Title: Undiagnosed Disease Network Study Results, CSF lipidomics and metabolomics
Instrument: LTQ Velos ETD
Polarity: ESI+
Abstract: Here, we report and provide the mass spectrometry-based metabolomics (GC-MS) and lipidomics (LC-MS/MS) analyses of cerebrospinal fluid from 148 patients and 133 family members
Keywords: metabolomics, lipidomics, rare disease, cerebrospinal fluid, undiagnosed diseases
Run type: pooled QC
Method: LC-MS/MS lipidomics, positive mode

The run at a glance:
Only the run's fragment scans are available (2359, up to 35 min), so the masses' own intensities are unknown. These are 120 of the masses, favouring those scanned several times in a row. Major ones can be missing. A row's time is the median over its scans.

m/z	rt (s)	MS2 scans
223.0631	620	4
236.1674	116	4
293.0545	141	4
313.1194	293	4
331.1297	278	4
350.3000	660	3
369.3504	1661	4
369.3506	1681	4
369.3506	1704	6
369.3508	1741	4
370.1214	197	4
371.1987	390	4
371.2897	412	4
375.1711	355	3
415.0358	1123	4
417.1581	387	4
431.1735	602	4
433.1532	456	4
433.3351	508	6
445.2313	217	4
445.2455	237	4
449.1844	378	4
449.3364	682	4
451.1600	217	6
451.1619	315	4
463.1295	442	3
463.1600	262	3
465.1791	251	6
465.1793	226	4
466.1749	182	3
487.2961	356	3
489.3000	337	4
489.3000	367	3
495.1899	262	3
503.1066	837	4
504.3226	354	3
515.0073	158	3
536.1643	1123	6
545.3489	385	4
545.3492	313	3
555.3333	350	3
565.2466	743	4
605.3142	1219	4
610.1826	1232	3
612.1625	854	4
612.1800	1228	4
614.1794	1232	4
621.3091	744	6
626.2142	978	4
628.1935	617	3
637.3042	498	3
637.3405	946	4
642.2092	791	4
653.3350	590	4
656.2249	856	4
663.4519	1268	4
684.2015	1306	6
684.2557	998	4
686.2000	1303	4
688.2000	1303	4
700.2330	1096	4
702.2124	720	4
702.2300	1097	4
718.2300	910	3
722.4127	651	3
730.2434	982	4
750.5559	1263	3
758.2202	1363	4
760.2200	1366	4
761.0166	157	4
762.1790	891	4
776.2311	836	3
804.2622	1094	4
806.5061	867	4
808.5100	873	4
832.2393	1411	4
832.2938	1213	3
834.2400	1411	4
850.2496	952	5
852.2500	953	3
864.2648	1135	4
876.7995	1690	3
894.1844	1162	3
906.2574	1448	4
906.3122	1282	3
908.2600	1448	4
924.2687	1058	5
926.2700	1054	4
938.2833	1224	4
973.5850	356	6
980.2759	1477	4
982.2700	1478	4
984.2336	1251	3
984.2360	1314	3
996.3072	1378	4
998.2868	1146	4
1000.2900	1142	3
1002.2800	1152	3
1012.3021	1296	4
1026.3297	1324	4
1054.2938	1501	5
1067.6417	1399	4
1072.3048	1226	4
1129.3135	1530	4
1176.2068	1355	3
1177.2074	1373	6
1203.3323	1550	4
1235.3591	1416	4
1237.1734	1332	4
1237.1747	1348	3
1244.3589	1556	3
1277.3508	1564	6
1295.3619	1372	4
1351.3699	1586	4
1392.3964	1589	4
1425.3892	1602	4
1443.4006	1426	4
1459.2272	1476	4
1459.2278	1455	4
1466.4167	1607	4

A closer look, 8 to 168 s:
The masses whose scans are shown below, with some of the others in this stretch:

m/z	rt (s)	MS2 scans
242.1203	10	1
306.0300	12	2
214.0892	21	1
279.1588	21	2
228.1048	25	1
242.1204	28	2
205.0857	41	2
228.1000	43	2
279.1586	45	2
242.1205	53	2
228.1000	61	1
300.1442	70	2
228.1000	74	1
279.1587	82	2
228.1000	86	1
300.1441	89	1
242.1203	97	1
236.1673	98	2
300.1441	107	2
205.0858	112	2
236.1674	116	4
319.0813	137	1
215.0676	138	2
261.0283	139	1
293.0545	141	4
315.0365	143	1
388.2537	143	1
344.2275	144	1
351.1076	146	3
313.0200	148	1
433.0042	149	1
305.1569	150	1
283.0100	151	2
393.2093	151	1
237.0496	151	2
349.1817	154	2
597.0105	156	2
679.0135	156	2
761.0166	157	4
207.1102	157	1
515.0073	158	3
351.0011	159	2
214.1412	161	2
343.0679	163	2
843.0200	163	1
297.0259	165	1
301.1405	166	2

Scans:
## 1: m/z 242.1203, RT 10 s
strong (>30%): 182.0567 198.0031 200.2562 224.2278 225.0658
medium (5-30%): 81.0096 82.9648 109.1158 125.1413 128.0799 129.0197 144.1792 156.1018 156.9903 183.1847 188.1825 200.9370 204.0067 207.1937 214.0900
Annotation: Mass differences fit C2H4 to 214.0900. Small ions: 156.1018 C8H14NO2+.

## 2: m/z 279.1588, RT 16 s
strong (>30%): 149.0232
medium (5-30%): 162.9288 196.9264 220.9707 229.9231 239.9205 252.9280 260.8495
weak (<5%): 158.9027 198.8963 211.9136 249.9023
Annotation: C16H23O4+; most likely C16H22O4 as [M+H]+. No structure assigned. This scan alone may not settle the call. Confidence 0.80.
Annotated peaks:
  149.0232 C8H5O3+
Candidates for C16H22O4 [M+H]+, with the chance of each:
  0.11 Dibutyl phthalate, CCCCOC(=O)c1ccccc1C(=O)OCCCC
  0.89 something else

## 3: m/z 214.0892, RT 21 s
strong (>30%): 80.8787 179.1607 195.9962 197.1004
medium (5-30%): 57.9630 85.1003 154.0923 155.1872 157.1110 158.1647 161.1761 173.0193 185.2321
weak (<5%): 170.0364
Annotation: Unassigned.

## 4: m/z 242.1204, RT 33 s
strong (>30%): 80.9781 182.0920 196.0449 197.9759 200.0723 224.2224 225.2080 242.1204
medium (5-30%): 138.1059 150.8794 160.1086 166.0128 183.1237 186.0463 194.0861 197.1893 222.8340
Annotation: Ion formula probably C12H20NO2S+. This scan alone may not settle the call. Some main peaks are unassigned, so the spectrum may be mixed.

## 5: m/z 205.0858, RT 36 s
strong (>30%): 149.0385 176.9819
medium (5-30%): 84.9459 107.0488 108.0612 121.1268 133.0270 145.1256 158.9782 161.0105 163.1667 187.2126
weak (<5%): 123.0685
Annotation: Ion formula probably C12H13O3+. This scan alone may not settle the call. Some main peaks are unassigned, so the spectrum may be mixed.

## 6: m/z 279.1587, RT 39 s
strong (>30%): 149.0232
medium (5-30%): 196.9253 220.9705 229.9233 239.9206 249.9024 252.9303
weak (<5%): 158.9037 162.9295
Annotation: C16H23O4+; most likely C16H22O4 as [M+H]+. No structure assigned. This scan alone may not settle the call. Confidence 0.93.
Annotated peaks:
  149.0232 C8H5O3+

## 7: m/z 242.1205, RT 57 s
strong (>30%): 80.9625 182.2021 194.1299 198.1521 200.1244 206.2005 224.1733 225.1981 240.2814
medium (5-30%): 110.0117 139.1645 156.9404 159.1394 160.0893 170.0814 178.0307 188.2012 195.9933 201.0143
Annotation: Ion formula probably C12H20NO2S+. This scan alone may not settle the call. Some main peaks are unassigned, so the spectrum may be mixed.

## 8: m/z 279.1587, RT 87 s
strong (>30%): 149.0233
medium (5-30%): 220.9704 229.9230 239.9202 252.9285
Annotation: C16H23O4+; most likely C16H22O4 as [M+H]+. No structure assigned. Confidence 0.91. Class: Benzene and substituted derivatives. This scan alone may not settle the call.
Annotated peaks:
  149.0233 C8H5O3+

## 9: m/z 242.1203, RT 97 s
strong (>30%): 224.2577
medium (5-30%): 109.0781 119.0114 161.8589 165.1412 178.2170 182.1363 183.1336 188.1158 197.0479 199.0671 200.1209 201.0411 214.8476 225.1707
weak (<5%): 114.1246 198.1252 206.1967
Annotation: Ion formula probably C12H20NO2S+. This scan alone may not settle the call. Some main peaks are unassigned, so the spectrum may be mixed.

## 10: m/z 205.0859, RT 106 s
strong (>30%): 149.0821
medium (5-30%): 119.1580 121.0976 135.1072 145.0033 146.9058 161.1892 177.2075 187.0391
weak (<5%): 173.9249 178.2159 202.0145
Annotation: Ion formula probably C12H13O3+. This scan alone may not settle the call. Some main peaks are unassigned, so the spectrum may be mixed.

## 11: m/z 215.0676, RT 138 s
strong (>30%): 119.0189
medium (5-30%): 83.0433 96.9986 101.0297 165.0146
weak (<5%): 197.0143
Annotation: Ion formula probably C11H12NaO3+. This scan alone may not settle the call. Some main peaks are unassigned, so the spectrum may be mixed.

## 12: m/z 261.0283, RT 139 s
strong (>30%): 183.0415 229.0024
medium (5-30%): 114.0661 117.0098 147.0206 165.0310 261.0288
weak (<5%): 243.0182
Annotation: Likely metal adduct ion. Confidence 0.72.

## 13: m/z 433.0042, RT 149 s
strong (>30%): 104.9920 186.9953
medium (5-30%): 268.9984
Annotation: Reads as salt cluster ion (C10H15O10Na6+). Confidence 0.87.

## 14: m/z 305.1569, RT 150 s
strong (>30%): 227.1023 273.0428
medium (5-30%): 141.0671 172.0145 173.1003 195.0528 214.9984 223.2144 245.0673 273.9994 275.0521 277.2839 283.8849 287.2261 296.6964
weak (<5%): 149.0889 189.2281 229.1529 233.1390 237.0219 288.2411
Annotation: Ion formula probably C12H26NaO7+. Another ion of the same compound would help confirm this.

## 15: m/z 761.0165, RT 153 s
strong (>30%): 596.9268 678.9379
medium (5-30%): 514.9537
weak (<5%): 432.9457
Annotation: Reads as salt cluster ion (C18H27O18Na10+). This scan alone may not settle the call. Confidence 0.84.

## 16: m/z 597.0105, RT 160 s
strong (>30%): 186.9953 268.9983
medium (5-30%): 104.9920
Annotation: Reads as salt cluster ion (C14H21O14Na8+). Confidence 0.94.

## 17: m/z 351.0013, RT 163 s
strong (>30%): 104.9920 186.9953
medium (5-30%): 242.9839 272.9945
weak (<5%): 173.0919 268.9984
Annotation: Reads as salt cluster ion (C8H12O8Na5+). Confidence 0.97.

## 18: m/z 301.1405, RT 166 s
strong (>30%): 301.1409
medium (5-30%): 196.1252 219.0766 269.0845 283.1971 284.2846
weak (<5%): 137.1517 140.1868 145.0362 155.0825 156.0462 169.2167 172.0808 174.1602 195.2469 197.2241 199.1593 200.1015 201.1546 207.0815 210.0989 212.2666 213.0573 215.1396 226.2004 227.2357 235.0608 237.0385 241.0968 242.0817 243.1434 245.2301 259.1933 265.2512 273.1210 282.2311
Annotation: Ion formula probably C16H22NaO4+. This scan alone may not settle the call.

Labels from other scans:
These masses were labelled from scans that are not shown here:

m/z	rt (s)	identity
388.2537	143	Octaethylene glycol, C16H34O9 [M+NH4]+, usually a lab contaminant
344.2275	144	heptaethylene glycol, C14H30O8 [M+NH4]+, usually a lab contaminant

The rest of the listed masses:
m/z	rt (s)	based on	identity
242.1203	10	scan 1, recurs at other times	no label (perhaps background, or a peak's tail)
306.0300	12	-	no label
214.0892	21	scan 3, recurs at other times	no label (perhaps background, or a peak's tail)
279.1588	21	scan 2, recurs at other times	probably C16H22O4 [M+H]+ (perhaps background, or a peak's tail)
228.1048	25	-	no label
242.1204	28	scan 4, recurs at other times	tentatively C12H20NO2S+ (the spectrum may be mixed) (perhaps background, or a peak's tail)
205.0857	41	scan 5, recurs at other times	tentatively C12H13O3+ (the spectrum may be mixed) (perhaps background, or a peak's tail)
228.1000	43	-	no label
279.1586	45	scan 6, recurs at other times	probably C16H22O4 [M+H]+ (perhaps background, or a peak's tail)
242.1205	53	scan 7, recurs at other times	tentatively C12H20NO2S+ (the spectrum may be mixed) (perhaps background, or a peak's tail)
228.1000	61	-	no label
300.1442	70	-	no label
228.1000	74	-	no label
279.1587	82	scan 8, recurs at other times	probably C16H22O4 [M+H]+ (perhaps background, or a peak's tail)
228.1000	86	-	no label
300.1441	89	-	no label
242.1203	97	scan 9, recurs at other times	tentatively C12H20NO2S+ (the spectrum may be mixed) (perhaps background, or a peak's tail)
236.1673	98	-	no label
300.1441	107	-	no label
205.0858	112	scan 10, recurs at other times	tentatively C12H13O3+ (the spectrum may be mixed) (perhaps background, or a peak's tail)
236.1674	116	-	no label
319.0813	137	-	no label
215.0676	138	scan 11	tentatively C11H12NaO3+ (the spectrum may be mixed)
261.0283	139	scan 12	probably a metal adduct ion
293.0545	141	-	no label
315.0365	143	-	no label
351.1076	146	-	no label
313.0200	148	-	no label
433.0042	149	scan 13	probably a salt cluster ion
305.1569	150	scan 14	tentatively C12H26NaO7+
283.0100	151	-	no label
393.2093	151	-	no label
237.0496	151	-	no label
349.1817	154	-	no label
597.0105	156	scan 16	probably a salt cluster ion
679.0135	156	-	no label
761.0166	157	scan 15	probably a salt cluster ion
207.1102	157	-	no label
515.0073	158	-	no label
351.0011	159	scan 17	probably a salt cluster ion
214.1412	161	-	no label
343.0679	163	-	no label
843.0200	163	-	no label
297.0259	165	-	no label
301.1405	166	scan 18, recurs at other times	tentatively C16H22NaO4+ (perhaps background, or a peak's tail)